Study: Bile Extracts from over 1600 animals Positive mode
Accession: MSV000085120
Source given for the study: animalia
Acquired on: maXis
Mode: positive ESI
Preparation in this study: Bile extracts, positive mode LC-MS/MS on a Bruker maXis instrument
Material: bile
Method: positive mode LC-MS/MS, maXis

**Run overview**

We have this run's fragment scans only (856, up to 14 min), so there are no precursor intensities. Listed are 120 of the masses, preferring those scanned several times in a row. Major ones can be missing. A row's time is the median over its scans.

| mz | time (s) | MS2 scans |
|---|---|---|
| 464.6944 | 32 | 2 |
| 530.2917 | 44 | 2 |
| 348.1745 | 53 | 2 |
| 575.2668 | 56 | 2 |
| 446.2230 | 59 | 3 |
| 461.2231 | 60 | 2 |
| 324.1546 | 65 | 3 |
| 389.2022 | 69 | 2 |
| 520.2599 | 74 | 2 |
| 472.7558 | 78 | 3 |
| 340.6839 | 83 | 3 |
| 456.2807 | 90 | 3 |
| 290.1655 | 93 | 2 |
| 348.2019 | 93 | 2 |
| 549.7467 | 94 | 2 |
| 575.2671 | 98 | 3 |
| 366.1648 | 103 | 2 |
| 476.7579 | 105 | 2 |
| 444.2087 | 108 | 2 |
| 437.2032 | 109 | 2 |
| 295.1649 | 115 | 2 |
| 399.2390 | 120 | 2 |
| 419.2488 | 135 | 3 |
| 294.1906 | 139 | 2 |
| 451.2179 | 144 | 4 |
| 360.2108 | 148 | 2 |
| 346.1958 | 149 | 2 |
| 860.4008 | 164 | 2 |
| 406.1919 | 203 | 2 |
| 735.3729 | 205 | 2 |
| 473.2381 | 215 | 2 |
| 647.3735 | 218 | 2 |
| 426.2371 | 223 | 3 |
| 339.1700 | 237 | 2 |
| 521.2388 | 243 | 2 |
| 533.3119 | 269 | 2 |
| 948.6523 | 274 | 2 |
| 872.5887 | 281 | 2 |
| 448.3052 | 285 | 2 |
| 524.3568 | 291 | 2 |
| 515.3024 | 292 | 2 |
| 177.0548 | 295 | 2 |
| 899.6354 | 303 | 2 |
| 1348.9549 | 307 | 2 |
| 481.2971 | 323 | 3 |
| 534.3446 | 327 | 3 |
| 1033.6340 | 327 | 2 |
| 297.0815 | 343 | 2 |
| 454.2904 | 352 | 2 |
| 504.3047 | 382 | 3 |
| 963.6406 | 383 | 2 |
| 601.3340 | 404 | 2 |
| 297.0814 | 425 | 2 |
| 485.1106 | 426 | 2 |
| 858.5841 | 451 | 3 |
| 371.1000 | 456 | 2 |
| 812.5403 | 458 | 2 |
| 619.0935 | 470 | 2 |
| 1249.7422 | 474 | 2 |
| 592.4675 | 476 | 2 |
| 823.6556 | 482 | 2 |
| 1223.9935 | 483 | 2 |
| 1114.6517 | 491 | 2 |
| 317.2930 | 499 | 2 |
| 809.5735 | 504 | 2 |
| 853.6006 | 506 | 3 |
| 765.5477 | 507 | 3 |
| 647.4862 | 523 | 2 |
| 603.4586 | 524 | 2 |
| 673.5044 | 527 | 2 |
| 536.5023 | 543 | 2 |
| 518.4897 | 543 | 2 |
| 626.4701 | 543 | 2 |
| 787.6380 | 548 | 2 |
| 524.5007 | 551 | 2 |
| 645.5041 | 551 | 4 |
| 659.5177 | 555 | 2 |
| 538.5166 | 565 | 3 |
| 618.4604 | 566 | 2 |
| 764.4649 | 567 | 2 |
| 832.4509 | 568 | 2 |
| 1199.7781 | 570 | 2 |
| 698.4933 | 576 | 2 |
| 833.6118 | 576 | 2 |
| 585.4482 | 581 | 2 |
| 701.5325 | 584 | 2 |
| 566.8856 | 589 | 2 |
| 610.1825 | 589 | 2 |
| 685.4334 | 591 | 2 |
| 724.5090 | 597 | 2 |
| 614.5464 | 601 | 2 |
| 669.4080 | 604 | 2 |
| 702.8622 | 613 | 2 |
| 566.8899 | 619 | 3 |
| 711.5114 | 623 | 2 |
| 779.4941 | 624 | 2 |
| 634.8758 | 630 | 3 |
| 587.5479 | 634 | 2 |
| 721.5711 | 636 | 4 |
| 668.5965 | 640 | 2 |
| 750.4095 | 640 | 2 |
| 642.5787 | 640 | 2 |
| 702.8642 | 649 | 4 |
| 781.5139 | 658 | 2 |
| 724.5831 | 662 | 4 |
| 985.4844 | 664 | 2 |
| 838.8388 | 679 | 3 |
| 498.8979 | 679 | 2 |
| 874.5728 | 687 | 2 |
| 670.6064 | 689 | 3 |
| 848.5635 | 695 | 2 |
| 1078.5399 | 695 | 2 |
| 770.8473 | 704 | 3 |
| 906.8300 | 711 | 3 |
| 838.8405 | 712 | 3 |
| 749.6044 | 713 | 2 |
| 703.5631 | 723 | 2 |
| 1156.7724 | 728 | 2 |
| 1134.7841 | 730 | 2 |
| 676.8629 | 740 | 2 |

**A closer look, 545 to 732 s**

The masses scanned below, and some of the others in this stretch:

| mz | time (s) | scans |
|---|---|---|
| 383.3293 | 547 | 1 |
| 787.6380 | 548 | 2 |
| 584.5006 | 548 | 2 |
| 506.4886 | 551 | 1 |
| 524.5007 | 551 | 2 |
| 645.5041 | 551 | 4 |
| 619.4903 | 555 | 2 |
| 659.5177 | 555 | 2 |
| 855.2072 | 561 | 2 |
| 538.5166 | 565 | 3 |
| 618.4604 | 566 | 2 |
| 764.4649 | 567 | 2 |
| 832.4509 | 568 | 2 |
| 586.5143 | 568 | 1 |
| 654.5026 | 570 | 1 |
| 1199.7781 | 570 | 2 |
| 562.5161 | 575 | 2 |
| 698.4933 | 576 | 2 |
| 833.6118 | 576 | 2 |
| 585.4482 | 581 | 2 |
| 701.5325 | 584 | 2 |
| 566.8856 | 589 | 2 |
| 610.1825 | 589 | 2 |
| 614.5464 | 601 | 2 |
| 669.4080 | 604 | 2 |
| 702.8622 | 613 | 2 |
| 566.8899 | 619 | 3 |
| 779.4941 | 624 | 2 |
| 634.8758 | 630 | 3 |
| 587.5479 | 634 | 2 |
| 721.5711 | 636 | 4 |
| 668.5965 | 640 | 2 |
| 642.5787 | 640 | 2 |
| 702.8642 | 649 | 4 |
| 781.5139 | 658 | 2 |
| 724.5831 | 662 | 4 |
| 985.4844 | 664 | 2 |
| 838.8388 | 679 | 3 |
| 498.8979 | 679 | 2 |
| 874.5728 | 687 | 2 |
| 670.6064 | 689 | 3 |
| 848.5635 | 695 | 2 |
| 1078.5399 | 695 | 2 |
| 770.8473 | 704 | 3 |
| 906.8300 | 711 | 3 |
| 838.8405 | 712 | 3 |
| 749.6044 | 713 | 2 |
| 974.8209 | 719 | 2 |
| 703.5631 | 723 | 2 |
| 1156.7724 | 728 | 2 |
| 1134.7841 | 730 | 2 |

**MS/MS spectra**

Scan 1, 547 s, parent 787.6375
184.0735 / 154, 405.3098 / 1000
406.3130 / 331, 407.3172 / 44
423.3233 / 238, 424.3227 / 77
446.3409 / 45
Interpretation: The ion is C54H84NaO2+. Likely class: Steroids and steroid derivatives.
Fragment ions: 405.3098 = C27H42NaO+

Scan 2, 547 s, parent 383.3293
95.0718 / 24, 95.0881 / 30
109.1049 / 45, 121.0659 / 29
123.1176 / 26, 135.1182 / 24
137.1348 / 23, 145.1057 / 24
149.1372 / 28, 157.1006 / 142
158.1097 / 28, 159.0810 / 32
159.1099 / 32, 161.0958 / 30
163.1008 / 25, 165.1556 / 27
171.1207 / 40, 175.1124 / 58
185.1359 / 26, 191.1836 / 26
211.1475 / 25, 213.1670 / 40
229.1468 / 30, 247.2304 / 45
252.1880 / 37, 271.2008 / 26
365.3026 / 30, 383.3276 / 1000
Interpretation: Tentative composition C27H43O+. This scan alone may not settle the call.

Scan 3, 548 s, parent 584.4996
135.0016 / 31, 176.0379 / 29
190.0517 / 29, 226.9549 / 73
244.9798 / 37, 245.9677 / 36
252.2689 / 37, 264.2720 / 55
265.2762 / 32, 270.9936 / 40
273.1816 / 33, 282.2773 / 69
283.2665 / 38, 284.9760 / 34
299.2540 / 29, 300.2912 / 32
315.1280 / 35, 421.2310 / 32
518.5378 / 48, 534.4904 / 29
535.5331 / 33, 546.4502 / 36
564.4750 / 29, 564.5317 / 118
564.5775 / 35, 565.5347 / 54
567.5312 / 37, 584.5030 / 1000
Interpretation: Tentative composition C38H66NO3+. This scan alone may not settle the call.

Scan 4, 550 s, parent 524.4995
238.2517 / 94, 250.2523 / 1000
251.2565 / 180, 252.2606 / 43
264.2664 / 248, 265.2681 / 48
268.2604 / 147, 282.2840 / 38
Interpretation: C33H66NO3+; most likely C33H65NO3 as [M+H]+. No structure assigned. Likely class: Sphingolipids.
Fragment ions: 264.2664 = C18H34N+; 250.2523 = C17H32N+; 238.2517 = C16H32N+

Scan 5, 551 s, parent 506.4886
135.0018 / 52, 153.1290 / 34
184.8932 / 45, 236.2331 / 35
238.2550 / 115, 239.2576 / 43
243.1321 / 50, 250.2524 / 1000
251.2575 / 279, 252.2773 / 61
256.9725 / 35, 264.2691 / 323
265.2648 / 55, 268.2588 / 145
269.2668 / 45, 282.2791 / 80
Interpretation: Elutes with scan 4, and together they fit one molecule, C33H65NO3, as [M+H]+ there and [M+H-H2O]+ here. So this ion is probably C33H64NO2+.
Fragment ions: 282.2791 = C18H36NO+; 264.2691 = C18H34N+; 250.2524 = C17H32N+

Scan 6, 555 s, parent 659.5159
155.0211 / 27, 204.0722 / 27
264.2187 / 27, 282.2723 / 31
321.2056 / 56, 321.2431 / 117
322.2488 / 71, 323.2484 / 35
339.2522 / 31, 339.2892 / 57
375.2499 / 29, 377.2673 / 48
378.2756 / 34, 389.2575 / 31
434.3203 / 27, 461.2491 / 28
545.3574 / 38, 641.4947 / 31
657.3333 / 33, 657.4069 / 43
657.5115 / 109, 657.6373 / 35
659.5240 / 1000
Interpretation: The ion is C39H72NaO6+. This scan alone may not settle the call.

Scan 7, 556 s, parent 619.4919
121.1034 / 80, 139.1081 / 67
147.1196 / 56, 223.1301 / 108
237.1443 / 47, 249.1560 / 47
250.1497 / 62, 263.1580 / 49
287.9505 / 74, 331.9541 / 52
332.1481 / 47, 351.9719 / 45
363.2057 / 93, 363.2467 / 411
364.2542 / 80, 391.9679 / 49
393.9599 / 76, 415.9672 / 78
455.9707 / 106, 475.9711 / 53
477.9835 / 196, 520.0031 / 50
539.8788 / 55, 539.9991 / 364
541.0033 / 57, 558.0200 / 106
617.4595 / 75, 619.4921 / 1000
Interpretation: Tentative composition C38H67O6+. This scan alone may not settle the call. Some main peaks are unassigned, so the spectrum may be mixed.

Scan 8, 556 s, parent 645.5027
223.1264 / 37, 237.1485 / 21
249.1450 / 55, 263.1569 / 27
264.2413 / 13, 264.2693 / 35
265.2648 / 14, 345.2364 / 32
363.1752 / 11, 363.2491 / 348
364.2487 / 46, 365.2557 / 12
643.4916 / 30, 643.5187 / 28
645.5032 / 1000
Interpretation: Tentative composition C38H70NaO6+. This scan alone may not settle the call.
Fragment ions: 645.5032 = C38H70NaO6+ (precursor); 363.2491 = C20H36NaO4+; 249.1450 = C13H22NaO3+; 237.1485 = C14H21O3+

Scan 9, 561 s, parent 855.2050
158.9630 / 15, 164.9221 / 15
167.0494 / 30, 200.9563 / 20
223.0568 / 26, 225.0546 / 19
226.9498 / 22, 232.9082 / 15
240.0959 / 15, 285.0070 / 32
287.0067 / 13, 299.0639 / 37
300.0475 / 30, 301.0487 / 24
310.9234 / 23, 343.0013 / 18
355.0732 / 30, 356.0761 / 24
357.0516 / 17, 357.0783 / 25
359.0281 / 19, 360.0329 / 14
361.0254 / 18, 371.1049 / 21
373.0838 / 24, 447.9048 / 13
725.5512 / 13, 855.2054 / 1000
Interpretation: Tentative composition C42H40NaO18+. This scan alone may not settle the call.
Fragment ions: 855.2054 = C42H40NaO18+ (precursor); 225.0546 = C14H9O3+; 223.0568 = C9H12NaO5+; 167.0494 = C12H7O+

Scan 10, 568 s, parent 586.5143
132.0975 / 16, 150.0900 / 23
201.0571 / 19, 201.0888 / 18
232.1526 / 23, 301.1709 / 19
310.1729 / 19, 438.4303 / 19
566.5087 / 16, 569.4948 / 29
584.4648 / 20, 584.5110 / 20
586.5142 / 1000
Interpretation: Tentative composition C38H68NO3+. This scan alone may not settle the call.

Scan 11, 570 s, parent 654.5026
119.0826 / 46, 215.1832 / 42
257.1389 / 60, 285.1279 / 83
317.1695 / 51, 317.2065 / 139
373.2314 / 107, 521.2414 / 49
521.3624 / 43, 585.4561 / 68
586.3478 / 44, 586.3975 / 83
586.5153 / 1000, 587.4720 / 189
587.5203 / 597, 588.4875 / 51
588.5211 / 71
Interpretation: Likely inorganic or metal-containing ion.

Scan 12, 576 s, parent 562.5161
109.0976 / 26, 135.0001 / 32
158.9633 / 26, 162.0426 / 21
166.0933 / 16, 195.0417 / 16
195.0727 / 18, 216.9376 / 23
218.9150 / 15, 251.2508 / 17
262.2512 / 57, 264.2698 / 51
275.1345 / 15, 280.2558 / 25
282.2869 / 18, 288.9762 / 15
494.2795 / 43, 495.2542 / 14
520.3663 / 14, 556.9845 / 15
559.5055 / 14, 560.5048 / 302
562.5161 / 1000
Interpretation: The ion is C36H68NO3+. This scan alone may not settle the call.

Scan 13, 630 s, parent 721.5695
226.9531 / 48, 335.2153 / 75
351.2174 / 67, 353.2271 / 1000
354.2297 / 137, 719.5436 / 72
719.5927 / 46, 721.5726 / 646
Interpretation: Candidate ion formulas, none certain: C42H77N2O7+ 0.21. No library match.

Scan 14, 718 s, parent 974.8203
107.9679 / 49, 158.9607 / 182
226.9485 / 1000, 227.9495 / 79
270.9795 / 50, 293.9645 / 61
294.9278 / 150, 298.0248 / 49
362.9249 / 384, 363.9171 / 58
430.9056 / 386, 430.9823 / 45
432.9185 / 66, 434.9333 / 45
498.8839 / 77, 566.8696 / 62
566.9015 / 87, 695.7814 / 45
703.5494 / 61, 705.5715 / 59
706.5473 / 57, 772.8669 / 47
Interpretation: Tentative composition C63H108NO6+. This scan alone may not settle the call. Some main peaks are unassigned, so the spectrum may be mixed.

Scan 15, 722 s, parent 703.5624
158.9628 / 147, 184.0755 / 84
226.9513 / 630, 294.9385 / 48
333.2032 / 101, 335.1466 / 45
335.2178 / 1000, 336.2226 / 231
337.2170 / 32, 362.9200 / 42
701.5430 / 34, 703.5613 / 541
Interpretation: A weak lead: CE 18:2;O2, C45H76O4, [M+Na]+. This scan alone may not settle the call.
Fragment ions: 703.5613 = C45H76NaO4+ (precursor); 335.2178 = C18H32NaO4+

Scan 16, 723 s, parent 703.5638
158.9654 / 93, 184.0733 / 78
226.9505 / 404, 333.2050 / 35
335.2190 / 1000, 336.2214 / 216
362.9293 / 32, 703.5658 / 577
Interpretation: Tentative composition C45H76NaO4+. This scan alone may not settle the call.

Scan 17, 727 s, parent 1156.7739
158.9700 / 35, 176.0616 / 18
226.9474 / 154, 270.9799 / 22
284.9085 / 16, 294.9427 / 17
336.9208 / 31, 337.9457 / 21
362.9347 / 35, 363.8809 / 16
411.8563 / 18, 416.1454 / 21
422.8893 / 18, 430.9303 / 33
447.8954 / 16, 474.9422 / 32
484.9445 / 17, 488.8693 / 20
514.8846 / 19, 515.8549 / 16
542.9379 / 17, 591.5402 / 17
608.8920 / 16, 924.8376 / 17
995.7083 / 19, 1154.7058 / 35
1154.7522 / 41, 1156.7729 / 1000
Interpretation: Tentative composition C60H111NNaO18+. This ion alone may not settle the call.

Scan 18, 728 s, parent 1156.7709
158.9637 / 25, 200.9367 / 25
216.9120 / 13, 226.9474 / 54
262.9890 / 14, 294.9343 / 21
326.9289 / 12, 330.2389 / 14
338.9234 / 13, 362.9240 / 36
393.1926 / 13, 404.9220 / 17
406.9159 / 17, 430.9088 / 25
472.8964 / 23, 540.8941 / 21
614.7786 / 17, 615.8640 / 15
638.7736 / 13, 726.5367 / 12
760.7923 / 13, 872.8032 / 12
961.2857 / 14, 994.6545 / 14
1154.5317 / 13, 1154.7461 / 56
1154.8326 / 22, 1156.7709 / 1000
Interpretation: Tentative composition C60H111NNaO18+. This ion alone may not settle the call.

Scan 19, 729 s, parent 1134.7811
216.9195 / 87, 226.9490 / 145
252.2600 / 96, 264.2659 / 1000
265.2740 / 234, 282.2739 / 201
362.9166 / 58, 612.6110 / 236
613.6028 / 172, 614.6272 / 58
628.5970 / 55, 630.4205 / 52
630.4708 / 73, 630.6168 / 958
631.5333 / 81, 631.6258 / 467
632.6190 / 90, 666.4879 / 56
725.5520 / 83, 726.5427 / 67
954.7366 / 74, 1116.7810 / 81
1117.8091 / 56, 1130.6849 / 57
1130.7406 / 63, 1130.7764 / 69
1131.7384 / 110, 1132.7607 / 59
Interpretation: Tentative composition C60H112NO18+. Some main peaks are unassigned, so the spectrum may be mixed.

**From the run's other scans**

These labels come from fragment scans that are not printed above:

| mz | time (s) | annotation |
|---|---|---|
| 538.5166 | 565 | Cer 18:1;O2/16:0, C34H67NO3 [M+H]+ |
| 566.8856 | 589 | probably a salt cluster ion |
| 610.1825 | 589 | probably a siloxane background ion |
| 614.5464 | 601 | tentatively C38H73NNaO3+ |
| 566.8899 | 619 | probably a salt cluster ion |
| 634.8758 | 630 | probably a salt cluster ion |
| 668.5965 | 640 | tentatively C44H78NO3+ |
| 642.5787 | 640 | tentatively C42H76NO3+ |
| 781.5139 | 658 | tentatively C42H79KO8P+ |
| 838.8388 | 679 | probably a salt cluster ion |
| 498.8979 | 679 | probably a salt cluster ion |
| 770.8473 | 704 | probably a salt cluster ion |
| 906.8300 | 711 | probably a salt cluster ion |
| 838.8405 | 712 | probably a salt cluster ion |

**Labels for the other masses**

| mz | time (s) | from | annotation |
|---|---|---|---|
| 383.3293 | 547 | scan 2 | tentatively C27H43O+ |
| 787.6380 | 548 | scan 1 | C54H84NaO2+ |
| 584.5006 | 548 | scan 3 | tentatively C38H66NO3+ |
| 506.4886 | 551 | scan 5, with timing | probably [M+H-H2O]+ of the molecule that gives 524.5007 (C33H65NO3) |
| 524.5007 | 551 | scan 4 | probably C33H65NO3 [M+H]+ |
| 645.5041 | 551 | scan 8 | tentatively C38H70NaO6+ |
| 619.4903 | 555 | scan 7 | tentatively C38H67O6+ (the spectrum may be mixed) |
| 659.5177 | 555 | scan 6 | probably C39H72NaO6+ |
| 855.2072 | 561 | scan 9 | tentatively C42H40NaO18+ |
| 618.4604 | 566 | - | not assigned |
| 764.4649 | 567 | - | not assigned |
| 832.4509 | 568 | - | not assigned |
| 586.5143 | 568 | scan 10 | tentatively C38H68NO3+ |
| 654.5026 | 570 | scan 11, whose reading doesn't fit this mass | not assigned |
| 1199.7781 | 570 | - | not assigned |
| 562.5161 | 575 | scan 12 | probably C36H68NO3+ |
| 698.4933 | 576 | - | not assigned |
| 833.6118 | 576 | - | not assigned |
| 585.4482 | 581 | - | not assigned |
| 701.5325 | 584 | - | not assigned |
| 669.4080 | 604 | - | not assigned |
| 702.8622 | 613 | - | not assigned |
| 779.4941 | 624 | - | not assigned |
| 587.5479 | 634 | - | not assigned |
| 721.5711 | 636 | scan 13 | not assigned |
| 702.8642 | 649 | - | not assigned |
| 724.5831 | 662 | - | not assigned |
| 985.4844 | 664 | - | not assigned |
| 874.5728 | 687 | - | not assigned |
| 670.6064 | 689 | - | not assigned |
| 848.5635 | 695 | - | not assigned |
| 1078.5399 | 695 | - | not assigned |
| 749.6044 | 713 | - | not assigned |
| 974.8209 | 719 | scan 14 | tentatively C63H108NO6+ (the spectrum may be mixed) |
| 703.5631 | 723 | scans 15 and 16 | tentatively CE 18:2;O2, C45H76O4 [M+Na]+ |
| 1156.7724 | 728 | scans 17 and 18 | tentatively C60H111NNaO18+ |
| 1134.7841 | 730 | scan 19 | tentatively C60H112NO18+ (the spectrum may be mixed) |

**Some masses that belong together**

- At 551 s, 2 masses probably come from one molecule, C33H65NO3: 524.5007 [M+H]+ and 506.4886 [M+H-H2O]+.